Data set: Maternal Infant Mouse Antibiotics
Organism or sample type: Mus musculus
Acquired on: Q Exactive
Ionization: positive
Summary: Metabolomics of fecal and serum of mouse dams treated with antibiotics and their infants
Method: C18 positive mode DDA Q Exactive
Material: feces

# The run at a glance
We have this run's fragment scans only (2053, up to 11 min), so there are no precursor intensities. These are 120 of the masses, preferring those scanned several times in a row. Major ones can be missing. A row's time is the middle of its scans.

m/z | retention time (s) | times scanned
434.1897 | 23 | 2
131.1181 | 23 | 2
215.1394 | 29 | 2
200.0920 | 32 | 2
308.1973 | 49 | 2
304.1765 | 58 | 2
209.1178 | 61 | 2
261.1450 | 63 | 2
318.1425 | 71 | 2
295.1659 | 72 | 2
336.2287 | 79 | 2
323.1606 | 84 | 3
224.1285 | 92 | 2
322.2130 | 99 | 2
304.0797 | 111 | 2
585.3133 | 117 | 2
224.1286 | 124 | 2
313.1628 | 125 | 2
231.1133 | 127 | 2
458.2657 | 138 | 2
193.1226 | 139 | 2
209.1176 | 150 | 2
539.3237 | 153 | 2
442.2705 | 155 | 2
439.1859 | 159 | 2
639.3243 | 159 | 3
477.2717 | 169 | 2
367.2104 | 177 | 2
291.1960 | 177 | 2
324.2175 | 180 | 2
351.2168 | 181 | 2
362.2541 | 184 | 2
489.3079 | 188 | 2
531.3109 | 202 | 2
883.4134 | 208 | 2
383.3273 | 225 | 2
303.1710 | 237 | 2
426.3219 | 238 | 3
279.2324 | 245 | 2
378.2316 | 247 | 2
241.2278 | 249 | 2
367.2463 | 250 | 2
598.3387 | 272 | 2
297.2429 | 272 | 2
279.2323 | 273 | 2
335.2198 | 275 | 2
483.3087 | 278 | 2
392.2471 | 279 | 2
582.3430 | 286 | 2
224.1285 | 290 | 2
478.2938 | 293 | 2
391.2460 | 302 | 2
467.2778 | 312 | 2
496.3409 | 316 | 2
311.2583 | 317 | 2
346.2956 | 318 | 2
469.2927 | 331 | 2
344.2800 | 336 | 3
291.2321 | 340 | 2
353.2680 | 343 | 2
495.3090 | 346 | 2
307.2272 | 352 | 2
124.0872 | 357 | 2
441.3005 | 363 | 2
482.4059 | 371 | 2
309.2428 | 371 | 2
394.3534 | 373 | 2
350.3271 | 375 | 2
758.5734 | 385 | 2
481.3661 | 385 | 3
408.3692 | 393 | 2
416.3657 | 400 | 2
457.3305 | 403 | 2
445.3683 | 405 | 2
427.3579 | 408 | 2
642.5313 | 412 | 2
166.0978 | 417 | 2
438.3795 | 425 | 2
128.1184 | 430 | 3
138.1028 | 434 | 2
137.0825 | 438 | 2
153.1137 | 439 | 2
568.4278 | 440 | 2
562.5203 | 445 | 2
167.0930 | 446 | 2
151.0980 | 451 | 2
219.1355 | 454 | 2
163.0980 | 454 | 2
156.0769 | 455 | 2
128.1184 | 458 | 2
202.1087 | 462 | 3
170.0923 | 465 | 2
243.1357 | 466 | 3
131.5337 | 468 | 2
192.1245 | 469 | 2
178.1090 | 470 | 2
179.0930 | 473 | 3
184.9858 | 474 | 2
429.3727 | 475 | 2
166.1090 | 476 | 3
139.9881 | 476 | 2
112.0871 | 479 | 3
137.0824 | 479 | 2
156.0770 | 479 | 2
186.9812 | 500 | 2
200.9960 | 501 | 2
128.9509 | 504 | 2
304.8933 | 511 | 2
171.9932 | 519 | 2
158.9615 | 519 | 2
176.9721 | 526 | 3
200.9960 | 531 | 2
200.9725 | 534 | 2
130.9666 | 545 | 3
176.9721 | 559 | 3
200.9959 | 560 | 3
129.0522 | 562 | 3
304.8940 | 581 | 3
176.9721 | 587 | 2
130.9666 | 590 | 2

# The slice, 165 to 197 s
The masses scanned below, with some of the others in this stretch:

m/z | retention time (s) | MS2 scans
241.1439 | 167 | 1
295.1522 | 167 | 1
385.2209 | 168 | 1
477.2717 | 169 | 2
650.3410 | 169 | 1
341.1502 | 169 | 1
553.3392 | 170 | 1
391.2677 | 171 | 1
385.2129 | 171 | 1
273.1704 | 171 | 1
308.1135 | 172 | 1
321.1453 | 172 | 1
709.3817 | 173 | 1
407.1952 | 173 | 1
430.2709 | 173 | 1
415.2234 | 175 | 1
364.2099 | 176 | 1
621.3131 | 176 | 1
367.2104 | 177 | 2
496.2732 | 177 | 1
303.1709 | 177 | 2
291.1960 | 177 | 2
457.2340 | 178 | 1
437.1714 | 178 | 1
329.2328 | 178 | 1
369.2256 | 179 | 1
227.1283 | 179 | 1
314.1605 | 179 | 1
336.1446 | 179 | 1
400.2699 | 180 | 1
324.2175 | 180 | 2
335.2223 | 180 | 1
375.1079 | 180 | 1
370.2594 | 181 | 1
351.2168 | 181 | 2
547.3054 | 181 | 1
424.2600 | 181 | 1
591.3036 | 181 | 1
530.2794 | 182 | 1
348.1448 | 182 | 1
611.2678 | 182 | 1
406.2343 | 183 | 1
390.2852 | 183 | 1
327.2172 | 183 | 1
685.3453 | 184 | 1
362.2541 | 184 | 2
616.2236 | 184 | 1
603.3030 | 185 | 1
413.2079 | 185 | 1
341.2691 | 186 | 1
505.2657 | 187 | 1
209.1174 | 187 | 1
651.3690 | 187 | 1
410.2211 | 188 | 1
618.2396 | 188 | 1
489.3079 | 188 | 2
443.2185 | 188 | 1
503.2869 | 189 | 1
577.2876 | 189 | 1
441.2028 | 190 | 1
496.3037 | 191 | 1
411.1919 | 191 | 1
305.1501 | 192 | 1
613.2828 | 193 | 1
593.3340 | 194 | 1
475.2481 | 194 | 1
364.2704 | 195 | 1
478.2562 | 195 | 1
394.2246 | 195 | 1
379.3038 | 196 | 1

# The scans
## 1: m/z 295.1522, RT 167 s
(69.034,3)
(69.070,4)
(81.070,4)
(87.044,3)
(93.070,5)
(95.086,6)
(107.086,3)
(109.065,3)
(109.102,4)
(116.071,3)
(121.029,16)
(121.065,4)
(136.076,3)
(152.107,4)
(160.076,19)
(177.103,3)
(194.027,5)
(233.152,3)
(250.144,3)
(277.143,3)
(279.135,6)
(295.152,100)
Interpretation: The ion is C14H24NaO5+. This ion alone may not settle the call.
Peaks:
- 69.034: C4H5O+
- 69.070: C5H9+
- 81.070: C6H9+
- 87.044: C4H7O2+
- 93.070: C7H9+
- 95.086: C7H11+
- 107.086: C8H11+
- 109.065: C7H9O+
- 109.102: C8H13+
- 121.029: C7H5O2+
- 121.065: C8H9O+
- 233.152: C13H22NaO2+ (CH2O3 lost)
- 295.152: C14H24NaO5+ (precursor)

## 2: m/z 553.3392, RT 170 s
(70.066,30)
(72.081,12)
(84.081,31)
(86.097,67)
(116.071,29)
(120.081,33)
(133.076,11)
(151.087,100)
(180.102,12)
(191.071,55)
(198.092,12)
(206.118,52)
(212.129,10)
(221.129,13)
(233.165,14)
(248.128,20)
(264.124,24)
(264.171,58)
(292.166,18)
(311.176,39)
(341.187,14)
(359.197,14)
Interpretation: Likely formula C31H44N4O5 ([M+H]+, ion C31H45N4O5+). This scan alone may not settle the call.
Peaks:
- 70.066: C4H8N+
- 72.081: C4H10N+
- 84.081: C5H10N+
- 86.097: C5H12N+
- 116.071: C5H10NO2+
- 120.081: C8H10N+
- 133.076: C8H9N2+
- 151.087: C8H11N2O+
- 180.102: C10H14NO2+
- 191.071: C11H11O3+
- 198.092: C13H12NO+
- 206.118: C12H16NO2+
- 212.129: C11H18NO3+
- 221.129: C12H17N2O2+
- 233.165: C14H21N2O+
- 248.128: C14H18NO3+
- 264.124: C14H18NO4+
- 264.171: C14H22N3O2+
- 292.166: C15H22N3O3+
- 311.176: C19H23N2O2+
- 341.187: C20H25N2O3+
- 359.197: C20H27N2O4+

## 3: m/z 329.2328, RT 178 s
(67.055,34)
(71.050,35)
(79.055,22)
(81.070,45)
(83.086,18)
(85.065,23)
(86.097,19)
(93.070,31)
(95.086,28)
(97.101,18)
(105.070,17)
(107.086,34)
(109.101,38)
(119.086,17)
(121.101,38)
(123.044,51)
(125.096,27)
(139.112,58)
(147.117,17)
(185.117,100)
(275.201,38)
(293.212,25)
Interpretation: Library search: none. Formula: undetermined. Losses from the precursor: 2 H2O to 293.212, 3 H2O to 275.201. By mass alone: 139.112 C9H15O+, 125.096 C8H13O+, 123.044 C7H7O2+, 121.101 C9H13+, 119.086 C9H11+, 109.101 C8H13+, 107.086 C8H11+, 105.070 C8H9+, 97.101 C7H13+, 95.086 C7H11+, 93.070 C7H9+, 86.097 C5H12N+, 85.065 C5H9O+, 83.086 C6H11+, 81.070 C6H9+, 79.055 C6H7+, 71.050 C4H7O+, 67.055 C5H7+.

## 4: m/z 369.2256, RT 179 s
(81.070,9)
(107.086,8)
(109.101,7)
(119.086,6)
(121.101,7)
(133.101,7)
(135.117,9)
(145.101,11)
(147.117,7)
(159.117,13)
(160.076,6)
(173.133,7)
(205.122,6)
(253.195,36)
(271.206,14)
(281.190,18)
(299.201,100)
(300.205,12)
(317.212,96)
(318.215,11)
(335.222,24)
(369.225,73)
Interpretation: Best ion formula, uncertain: C18H34NaO6+. This spectrum alone may not be enough to confirm it.

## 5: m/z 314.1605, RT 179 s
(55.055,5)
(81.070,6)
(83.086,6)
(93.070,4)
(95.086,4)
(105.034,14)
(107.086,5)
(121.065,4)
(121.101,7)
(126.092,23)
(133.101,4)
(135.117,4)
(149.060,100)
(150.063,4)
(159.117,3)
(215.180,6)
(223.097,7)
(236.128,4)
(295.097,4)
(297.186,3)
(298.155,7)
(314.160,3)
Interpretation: Best ion formula, uncertain: C15H24NO6+.
Peaks:
- 55.055: C4H7+
- 81.070: C6H9+
- 83.086: C6H11+
- 95.086: C7H11+
- 105.034: C7H5O+
- 107.086: C8H11+
- 121.101: C9H13+
- 126.092: C7H12NO+
- 149.060: C9H9O2+
- 223.097: C12H15O4+ (C3H9NO2 lost)
- 314.160: C15H24NO6+ (precursor)

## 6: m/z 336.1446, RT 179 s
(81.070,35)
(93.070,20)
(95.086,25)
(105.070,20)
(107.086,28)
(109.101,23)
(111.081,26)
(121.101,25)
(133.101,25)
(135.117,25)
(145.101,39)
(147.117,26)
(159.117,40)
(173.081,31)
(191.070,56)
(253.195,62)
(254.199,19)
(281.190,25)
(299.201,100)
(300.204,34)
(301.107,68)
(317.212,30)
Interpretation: Likely formula C17H18O6 ([M+NH4]+, ion C17H22NO6+).
Peaks:
- 81.070: C6H9+
- 93.070: C7H9+
- 95.086: C7H11+
- 105.070: C8H9+
- 107.086: C8H11+
- 109.101: C8H13+
- 111.081: C7H11O+
- 121.101: C9H13+
- 133.101: C10H13+
- 135.117: C10H15+
- 145.101: C11H13+
- 147.117: C11H15+
- 159.117: C12H15+
- 173.081: C8H13O4+
- 191.070: C11H11O3+
- 301.107: C17H17O5+ (H2O + NH3 lost)

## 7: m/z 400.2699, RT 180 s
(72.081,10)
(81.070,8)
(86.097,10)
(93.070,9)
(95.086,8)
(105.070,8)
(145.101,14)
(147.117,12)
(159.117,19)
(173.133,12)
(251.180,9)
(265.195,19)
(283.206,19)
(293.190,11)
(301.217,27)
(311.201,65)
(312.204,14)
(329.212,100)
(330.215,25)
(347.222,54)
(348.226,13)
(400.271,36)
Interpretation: Likely formula C21H34O6 ([M+NH4]+, ion C21H38NO6+).
Peaks:
- 81.070: C6H9+
- 93.070: C7H9+
- 95.086: C7H11+
- 105.070: C8H9+
- 145.101: C11H13+
- 147.117: C11H15+
- 159.117: C12H15+
- 173.133: C13H17+
- 251.180: C19H23+
- 265.195: C20H25+
- 283.206: C20H27O+
- 301.217: C20H29O2+
- 311.201: C21H27O2+
- 329.212: C21H29O3+
- 347.222: C21H31O4+ (2 H2O + NH3 lost)
- 400.271: C21H38NO6+ (precursor)

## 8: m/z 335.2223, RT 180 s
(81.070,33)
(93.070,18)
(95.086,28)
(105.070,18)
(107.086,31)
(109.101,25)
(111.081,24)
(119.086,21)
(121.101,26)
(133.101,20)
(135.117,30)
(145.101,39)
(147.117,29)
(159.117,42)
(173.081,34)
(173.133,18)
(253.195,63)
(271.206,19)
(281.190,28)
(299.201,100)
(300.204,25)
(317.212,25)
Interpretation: The ion is C20H31O4+.
Peaks:
- 81.070: C6H9+
- 93.070: C7H9+
- 95.086: C7H11+
- 105.070: C8H9+
- 107.086: C8H11+
- 109.101: C8H13+
- 111.081: C7H11O+
- 119.086: C9H11+
- 121.101: C9H13+
- 133.101: C10H13+
- 135.117: C10H15+
- 145.101: C11H13+
- 147.117: C11H15+
- 159.117: C12H15+
- 173.081: C8H13O4+
- 173.133: C13H17+
- 253.195: C19H25+
- 271.206: C19H27O+ (CH2O2 + H2O lost)
- 281.190: C20H25O+ (3 H2O lost)
- 299.201: C20H27O2+ (2 H2O lost)
- 317.212: C20H29O3+ (H2O lost)

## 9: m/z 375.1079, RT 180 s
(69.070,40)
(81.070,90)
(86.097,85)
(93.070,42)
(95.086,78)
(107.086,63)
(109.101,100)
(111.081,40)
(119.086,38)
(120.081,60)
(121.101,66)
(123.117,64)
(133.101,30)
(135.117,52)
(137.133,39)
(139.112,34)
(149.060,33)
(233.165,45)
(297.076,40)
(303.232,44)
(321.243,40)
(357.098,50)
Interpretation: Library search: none. Formula: undetermined. Losses from the precursor: H2O to 357.098. By mass alone: 139.112 C9H15O+, 137.133 C10H17+, 135.117 C10H15+, 133.101 C10H13+, 123.117 C9H15+, 121.101 C9H13+, 120.081 C8H10N+, 119.086 C9H11+, 111.081 C7H11O+, 109.101 C8H13+, 107.086 C8H11+, 95.086 C7H11+, 93.070 C7H9+, 86.097 C5H12N+, 81.070 C6H9+, 69.070 C5H9+.

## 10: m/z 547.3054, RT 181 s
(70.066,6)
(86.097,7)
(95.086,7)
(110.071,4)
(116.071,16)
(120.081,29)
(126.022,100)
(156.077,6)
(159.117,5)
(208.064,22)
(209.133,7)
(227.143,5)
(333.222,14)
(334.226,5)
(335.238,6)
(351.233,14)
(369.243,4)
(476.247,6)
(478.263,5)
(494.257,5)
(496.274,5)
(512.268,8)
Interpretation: Best ion formula, uncertain: C26H47N2O8S+.
Structure candidates for C26H43NO8S [M+NH4]+, most likely first:
- CC(C=CC(=O)NCCS(=O)(=O)O)C1CCC2C3C(O)C(O)C4CC(O)CCC4(C)C3CC(O)C12C (14%)
- none of these (86%)
Peaks:
- 70.066: C4H8N+
- 86.097: C5H12N+
- 95.086: C7H11+
- 116.071: C5H10NO2+
- 120.081: C8H10N+
- 126.022: C2H8NO3S+
- 159.117: C12H15+
- 208.064: C7H14NO4S+
- 227.143: C16H19O+
- 335.238: C24H31O+
- 476.247: C26H38NO5S+
- 494.257: C26H40NO6S+ (2 H2O + NH3 lost)
- 512.268: C26H42NO7S+ (H2O + NH3 lost)

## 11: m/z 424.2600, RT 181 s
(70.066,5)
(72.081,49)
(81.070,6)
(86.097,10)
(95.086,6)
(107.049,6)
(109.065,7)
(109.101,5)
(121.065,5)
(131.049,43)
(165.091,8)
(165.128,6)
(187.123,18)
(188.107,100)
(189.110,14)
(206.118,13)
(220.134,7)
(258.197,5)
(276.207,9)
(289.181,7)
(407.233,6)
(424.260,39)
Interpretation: Likely formula C25H33N3O3 ([M+H]+, ion C25H34N3O3+).
Peaks:
- 70.066: C4H8N+
- 72.081: C4H10N+
- 81.070: C6H9+
- 86.097: C5H12N+
- 95.086: C7H11+
- 107.049: C7H7O+
- 109.065: C7H9O+
- 109.101: C8H13+
- 121.065: C8H9O+
- 131.049: C9H7O+
- 165.091: C10H13O2+
- 165.128: C11H17O+
- 187.123: C12H15N2+
- 188.107: C12H14NO+
- 206.118: C12H16NO2+
- 220.134: C13H18NO2+
- 258.197: C16H24N3+
- 276.207: C16H26N3O+
- 289.181: C18H25O3+
- 407.233: C25H31N2O3+ (NH3 lost)
- 424.260: C25H34N3O3+ (precursor)

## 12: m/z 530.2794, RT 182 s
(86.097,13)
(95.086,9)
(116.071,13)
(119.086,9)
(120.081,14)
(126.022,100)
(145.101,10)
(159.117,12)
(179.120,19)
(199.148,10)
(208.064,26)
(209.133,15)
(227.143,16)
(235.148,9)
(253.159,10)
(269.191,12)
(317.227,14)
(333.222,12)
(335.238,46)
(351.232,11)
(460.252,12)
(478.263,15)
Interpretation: The ion is C26H44NO8S+.
Structure candidates for C26H43NO8S [M+H]+, most likely first:
- CC(C=CC(=O)NCCS(=O)(=O)O)C1CCC2C3C(O)C(O)C4CC(O)CCC4(C)C3CC(O)C12C (14%)
- none of these (86%)
Peaks:
- 86.097: C5H12N+
- 95.086: C7H11+
- 116.071: C5H10NO2+
- 119.086: C9H11+
- 120.081: C8H10N+
- 126.022: C2H8NO3S+
- 145.101: C11H13+
- 159.117: C12H15+
- 199.148: C15H19+
- 208.064: C7H14NO4S+
- 209.133: C16H17+
- 227.143: C16H19O+
- 235.148: C18H19+
- 253.159: C18H21O+
- 269.191: C19H25O+
- 317.227: C24H29+
- 333.222: C24H29O+
- 335.238: C24H31O+
- 351.232: C24H31O2+

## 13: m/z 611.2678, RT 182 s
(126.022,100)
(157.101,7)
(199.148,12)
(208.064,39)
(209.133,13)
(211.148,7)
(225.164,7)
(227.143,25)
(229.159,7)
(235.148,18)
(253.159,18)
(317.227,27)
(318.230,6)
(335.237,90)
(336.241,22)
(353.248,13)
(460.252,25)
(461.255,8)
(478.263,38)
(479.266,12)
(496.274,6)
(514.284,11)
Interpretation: Likely formula C26H43NO10S2 ([M+NH4]+, ion C26H47N2O10S2+).
Peaks:
- 126.022: C2H8NO3S+
- 157.101: C12H13+
- 199.148: C15H19+
- 208.064: C7H14NO4S+
- 211.148: C16H19+
- 225.164: C17H21+
- 227.143: C16H19O+
- 229.159: C16H21O+
- 514.284: C26H44NO7S+ (H3NO3S lost)

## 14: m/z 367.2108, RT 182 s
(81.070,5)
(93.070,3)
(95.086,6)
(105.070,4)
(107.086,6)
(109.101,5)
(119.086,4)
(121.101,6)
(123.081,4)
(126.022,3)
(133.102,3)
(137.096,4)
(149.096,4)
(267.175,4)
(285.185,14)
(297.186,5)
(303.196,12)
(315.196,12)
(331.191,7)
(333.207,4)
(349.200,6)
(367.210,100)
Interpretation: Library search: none. Formula: undetermined. Losses from the precursor: H2O to 349.200, 2 H2O to 331.191, CH2O2 + H2O to 303.196. By mass alone: 149.096 C10H13O+, 137.096 C9H13O+, 133.102 C10H13+, 123.081 C8H11O+, 121.101 C9H13+, 119.086 C9H11+, 109.101 C8H13+, 107.086 C8H11+, 105.070 C8H9+, 95.086 C7H11+, 93.070 C7H9+, 81.070 C6H9+.

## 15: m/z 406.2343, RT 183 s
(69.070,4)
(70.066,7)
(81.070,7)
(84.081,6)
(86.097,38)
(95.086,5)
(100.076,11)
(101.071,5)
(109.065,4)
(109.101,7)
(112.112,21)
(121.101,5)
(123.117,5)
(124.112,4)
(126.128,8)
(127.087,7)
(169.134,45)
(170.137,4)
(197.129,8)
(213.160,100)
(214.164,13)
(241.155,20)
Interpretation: Likely formula C21H31N3O5 ([M+H]+, ion C21H32N3O5+).
Peaks:
- 69.070: C5H9+
- 70.066: C4H8N+
- 81.070: C6H9+
- 84.081: C5H10N+
- 86.097: C5H12N+
- 95.086: C7H11+
- 100.076: C5H10NO+
- 101.071: C4H9N2O+
- 109.065: C7H9O+
- 109.101: C8H13+
- 112.112: C7H14N+
- 121.101: C9H13+
- 123.117: C9H15+
- 124.112: C8H14N+
- 126.128: C8H16N+
- 127.087: C6H11N2O+
- 169.134: C9H17N2O+
- 197.129: C10H17N2O2+
- 213.160: C11H21N2O2+
- 241.155: C12H21N2O3+

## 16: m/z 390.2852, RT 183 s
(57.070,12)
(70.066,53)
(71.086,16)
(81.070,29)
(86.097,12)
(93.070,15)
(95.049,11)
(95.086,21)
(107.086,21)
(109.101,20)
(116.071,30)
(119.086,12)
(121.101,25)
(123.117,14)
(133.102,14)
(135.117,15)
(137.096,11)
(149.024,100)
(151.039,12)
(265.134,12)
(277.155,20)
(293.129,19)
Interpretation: Best ion formula, uncertain: C20H40NO6+. This scan alone may not settle the call.
Peaks:
- 57.070: C4H9+
- 71.086: C5H11+
- 81.070: C6H9+
- 93.070: C7H9+
- 95.049: C6H7O+
- 95.086: C7H11+
- 107.086: C8H11+
- 109.101: C8H13+
- 119.086: C9H11+
- 121.101: C9H13+
- 123.117: C9H15+
- 133.102: C10H13+
- 135.117: C10H15+
- 137.096: C9H13O+
- 149.024: C8H5O3+
- 151.039: C8H7O3+

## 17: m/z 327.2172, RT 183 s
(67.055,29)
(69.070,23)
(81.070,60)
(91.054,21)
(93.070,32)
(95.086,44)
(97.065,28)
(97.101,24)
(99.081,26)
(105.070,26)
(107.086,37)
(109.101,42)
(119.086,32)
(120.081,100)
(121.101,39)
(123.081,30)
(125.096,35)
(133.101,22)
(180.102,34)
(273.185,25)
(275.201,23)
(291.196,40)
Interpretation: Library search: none. Formula: undetermined. Losses from the precursor: 2 H2O to 291.196, 3 H2O to 273.185. By mass alone: 133.101 C10H13+, 125.096 C8H13O+, 123.081 C8H11O+, 121.101 C9H13+, 120.081 C8H10N+, 119.086 C9H11+, 109.101 C8H13+, 107.086 C8H11+, 105.070 C8H9+, 99.081 C6H11O+, 97.101 C7H13+, 97.065 C6H9O+, 95.086 C7H11+, 93.070 C7H9+, 91.054 C7H7+, 81.070 C6H9+, 69.070 C5H9+, 67.055 C5H7+.

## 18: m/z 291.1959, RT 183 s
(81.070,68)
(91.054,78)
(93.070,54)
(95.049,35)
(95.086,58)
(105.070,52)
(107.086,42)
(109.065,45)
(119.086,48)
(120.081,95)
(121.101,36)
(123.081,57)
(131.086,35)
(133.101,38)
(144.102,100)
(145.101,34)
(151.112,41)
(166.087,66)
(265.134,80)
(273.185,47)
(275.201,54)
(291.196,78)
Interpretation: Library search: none. Formula: undetermined. Losses from the precursor: H2O to 273.185. By mass alone: 151.112 C10H15O+, 145.101 C11H13+, 133.101 C10H13+, 131.086 C10H11+, 123.081 C8H11O+, 121.101 C9H13+, 119.086 C9H11+, 109.065 C7H9O+, 107.086 C8H11+, 105.070 C8H9+, 95.086 C7H11+, 95.049 C6H7O+, 93.070 C7H9+, 91.054 C7H7+, 81.070 C6H9+.

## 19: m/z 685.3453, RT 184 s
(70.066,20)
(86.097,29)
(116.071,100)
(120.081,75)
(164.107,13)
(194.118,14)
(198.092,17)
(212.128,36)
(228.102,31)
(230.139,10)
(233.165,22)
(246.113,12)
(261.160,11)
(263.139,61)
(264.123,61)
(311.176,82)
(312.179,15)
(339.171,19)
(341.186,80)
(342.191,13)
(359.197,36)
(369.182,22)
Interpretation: Best ion formula, uncertain: C35H49N4O10+.
Peaks:
- 70.066: C4H8N+
- 86.097: C5H12N+
- 116.071: C5H10NO2+
- 120.081: C8H10N+
- 164.107: C10H14NO+
- 194.118: C11H16NO2+
- 198.092: C13H12NO+
- 212.128: C11H18NO3+
- 228.102: C14H14NO2+
- 230.139: C11H20NO4+
- 233.165: C14H21N2O+
- 246.113: C14H16NO3+
- 261.160: C15H21N2O2+
- 263.139: C14H19N2O3+
- 264.123: C14H18NO4+
- 311.176: C19H23N2O2+
- 339.171: C20H23N2O3+
- 341.186: C20H25N2O3+
- 359.197: C20H27N2O4+
- 369.182: C21H25N2O4+

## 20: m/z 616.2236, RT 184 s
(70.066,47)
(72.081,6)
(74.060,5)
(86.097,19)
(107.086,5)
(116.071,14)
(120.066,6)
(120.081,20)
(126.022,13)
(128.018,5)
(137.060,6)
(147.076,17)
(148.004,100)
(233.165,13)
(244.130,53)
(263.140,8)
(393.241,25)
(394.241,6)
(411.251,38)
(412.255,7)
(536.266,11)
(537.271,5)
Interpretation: Appears at about the same time as scan 13, and together they fit one molecule, C26H43NO10S2, as [M+NH4]+ there and [M+Na]+ here. So this ion is probably C26H43NNaO10S2+.
Peaks:
- 70.066: C4H8N+
- 72.081: C4H10N+
- 74.060: C3H8NO+
- 86.097: C5H12N+
- 107.086: C8H11+
- 116.071: C5H10NO2+
- 120.066: C4H10NO3+
- 120.081: C8H10N+
- 126.022: C2H8NO3S+
- 137.060: C8H9O2+
- 411.251: C24H36NaO4+
- 536.266: C26H43NNaO7S+ (SO3 lost)

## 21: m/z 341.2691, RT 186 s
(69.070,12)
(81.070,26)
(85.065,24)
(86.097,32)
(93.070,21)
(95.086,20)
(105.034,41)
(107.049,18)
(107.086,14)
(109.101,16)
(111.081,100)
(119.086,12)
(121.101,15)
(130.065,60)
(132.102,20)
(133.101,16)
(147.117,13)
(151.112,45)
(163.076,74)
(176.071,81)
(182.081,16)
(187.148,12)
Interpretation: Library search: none. Formula: undetermined. By mass alone: 151.112 C10H15O+, 133.101 C10H13+, 132.102 C6H14NO2+, 130.065 C9H8N+, 121.101 C9H13+, 119.086 C9H11+, 111.081 C7H11O+, 109.101 C8H13+, 107.086 C8H11+, 107.049 C7H7O+, 95.086 C7H11+, 93.070 C7H9+, 86.097 C5H12N+, 85.065 C5H9O+, 81.070 C6H9+, 69.070 C5H9+.

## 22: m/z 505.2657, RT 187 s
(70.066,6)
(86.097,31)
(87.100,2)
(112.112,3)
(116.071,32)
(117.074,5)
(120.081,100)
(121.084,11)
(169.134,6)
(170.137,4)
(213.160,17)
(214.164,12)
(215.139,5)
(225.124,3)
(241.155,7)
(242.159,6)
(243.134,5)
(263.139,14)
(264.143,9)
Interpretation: The ion is C25H37N4O7+. Class: Carboxylic acids and derivatives.
Peaks:
- 70.066: C4H8N+
- 86.097: C5H12N+
- 116.071: C5H10NO2+
- 120.081: C8H10N+
- 169.134: C9H17N2O+
- 213.160: C11H21N2O2+
- 215.139: C10H19N2O3+
- 241.155: C12H21N2O3+
- 243.134: C11H19N2O4+
- 263.139: C14H19N2O3+

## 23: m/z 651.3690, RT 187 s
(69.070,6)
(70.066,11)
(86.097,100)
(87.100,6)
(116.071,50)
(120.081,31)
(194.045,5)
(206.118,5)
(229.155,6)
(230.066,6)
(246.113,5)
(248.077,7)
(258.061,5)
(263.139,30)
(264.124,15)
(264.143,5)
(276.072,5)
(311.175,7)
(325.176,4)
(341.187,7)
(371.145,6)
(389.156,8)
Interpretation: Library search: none. Formula: undetermined. By mass alone: 120.081 C8H10N+, 116.071 C5H10NO2+, 86.097 C5H12N+, 70.066 C4H8N+, 69.070 C5H9+.

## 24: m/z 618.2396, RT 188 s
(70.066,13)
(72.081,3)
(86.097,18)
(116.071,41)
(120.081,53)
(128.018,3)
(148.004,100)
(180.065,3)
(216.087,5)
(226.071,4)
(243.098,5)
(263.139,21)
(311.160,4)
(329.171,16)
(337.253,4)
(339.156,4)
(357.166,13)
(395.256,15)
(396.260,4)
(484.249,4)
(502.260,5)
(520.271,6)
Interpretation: Likely formula C26H45NO10S2 ([M+Na]+, ion C26H45NNaO10S2+).
Peaks:
- 70.066: C4H8N+
- 86.097: C5H12N+
- 116.071: C5H10NO2+
- 120.081: C8H10N+
- 337.253: C24H33O+
- 520.271: C26H43NNaO6S+ (H2O4S lost)

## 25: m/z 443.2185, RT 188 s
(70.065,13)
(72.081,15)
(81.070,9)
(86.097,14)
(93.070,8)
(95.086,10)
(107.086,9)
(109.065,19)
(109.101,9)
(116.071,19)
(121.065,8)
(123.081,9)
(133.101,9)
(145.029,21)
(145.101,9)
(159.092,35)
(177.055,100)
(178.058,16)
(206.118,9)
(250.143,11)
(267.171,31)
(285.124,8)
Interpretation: Best ion formula, uncertain: C24H31N2O6+.
Peaks:
- 70.065: C4H8N+
- 72.081: C4H10N+
- 81.070: C6H9+
- 86.097: C5H12N+
- 93.070: C7H9+
- 95.086: C7H11+
- 107.086: C8H11+
- 109.065: C7H9O+
- 109.101: C8H13+
- 116.071: C5H10NO2+
- 121.065: C8H9O+
- 123.081: C8H11O+
- 133.101: C10H13+
- 145.029: C9H5O2+
- 145.101: C11H13+
- 159.092: C10H11N2+
- 177.055: C10H9O3+
- 206.118: C12H16NO2+
- 250.143: C14H20NO3+
- 267.171: C14H23N2O3+
- 285.124: C16H17N2O3+

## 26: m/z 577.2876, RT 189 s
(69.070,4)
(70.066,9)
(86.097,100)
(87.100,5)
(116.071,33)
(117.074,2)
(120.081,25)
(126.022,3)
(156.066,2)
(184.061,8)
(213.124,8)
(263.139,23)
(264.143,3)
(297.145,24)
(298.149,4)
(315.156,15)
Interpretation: The ion is C28H41N4O9+.
Peaks:
- 70.066: C4H8N+
- 86.097: C5H12N+
- 116.071: C5H10NO2+
- 120.081: C8H10N+
- 184.061: C8H10NO4+
- 213.124: C10H17N2O3+
- 263.139: C14H19N2O3+
- 297.145: C14H21N2O5+
- 315.156: C14H23N2O6+

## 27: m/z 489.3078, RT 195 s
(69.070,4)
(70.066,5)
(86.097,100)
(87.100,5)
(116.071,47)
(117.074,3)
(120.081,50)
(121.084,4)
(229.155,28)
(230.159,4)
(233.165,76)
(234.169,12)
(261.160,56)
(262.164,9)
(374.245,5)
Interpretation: Likely formula C26H40N4O5 ([M+H]+, ion C26H41N4O5+).
Structure candidates for C26H40N4O5 [M+H]+, most likely first:
- CCC(C)C(N)C(=O)NC(Cc1ccccc1)C(=O)NC(C(=O)N1CCCC1C(=O)O)C(C)CC (in silico) (9%)
- CCC(C)C(N)C(=O)NC(Cc1ccccc1)C(=O)NC(CC(C)C)C(=O)N1CCCC1C(=O)O (in silico) (3%)
- CCC(C)C(NC(=O)C(Cc1ccccc1)NC(=O)C(N)CC(C)C)C(=O)N1CCCC1C(=O)O (in silico) (3%)
- none of these (85%)
Peaks:
- 69.070: C5H9+
- 70.066: C4H8N+
- 86.097: C5H12N+
- 116.071: C5H10NO2+
- 120.081: C8H10N+
- 229.155: C11H21N2O3+
- 233.165: C14H21N2O+
- 261.160: C15H21N2O2+
- 374.245: C21H32N3O3+

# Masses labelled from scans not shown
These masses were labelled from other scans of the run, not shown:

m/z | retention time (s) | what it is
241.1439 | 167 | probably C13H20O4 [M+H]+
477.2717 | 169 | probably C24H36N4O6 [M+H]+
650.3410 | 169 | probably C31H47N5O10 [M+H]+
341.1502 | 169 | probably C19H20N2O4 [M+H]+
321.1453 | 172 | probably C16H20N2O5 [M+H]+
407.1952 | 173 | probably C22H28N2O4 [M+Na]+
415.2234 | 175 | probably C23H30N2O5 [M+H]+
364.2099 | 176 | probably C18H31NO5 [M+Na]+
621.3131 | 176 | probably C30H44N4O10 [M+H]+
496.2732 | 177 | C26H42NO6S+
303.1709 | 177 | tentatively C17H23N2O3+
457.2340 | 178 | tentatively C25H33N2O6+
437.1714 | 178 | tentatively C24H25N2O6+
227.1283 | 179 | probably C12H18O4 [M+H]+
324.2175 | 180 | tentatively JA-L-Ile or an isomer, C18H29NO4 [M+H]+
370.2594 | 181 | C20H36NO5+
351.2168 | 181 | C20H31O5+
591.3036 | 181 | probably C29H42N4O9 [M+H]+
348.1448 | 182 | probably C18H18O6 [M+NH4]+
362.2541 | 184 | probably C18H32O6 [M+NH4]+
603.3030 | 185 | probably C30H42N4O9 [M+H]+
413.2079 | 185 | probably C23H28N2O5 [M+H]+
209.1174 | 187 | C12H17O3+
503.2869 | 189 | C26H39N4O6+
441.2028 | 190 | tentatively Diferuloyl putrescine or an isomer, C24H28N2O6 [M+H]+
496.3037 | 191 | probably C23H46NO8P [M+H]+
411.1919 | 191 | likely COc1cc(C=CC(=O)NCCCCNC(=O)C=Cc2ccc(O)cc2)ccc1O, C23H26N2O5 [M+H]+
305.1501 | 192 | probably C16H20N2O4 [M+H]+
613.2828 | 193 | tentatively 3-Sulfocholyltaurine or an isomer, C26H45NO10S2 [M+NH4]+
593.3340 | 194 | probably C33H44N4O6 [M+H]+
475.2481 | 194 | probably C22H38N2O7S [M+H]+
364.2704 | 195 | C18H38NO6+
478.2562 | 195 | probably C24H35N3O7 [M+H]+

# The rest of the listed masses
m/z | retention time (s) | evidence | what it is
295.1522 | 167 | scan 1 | probably C14H24NaO5+
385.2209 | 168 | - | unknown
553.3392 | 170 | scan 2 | probably C31H44N4O5 [M+H]+
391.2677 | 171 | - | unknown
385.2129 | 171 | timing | probably [M+H]+ of the molecule that gives 407.1952 (C22H28N2O4)
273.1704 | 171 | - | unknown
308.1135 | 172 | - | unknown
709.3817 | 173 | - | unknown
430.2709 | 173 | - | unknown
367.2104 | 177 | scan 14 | unknown
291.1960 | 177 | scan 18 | unknown
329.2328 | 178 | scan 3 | unknown
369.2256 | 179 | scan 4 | tentatively C18H34NaO6+
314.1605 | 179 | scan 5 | tentatively C15H24NO6+
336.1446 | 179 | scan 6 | probably C17H18O6 [M+NH4]+
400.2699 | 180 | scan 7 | probably C21H34O6 [M+NH4]+
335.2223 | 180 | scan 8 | C20H31O4+
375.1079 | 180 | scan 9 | unknown
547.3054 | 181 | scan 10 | tentatively C26H47N2O8S+
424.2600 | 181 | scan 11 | probably C25H33N3O3 [M+H]+
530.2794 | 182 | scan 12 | C26H44NO8S+
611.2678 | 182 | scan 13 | probably C26H43NO10S2 [M+NH4]+
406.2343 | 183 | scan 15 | probably C21H31N3O5 [M+H]+
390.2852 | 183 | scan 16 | tentatively C20H40NO6+
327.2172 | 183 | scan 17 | unknown
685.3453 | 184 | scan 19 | tentatively C35H49N4O10+
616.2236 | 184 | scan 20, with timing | probably [M+Na]+ of the molecule that gives 611.2678 (C26H43NO10S2)
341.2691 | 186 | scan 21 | unknown
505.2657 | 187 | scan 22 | C25H37N4O7+
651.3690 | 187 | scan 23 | unknown
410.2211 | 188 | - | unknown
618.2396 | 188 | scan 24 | probably C26H45NO10S2 [M+Na]+
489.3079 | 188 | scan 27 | probably C26H40N4O5 [M+H]+
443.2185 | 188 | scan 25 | tentatively C24H31N2O6+
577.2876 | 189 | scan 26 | C28H41N4O9+
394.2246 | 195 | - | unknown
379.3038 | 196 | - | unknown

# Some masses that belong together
- At 173 s, 2 masses probably come from one molecule, C22H28N2O4: 407.1952 [M+Na]+ and 385.2129 [M+H]+.
- At 182 s, 2 masses probably come from one molecule, C26H43NO10S2: 611.2678 [M+NH4]+ and 616.2236 [M+Na]+.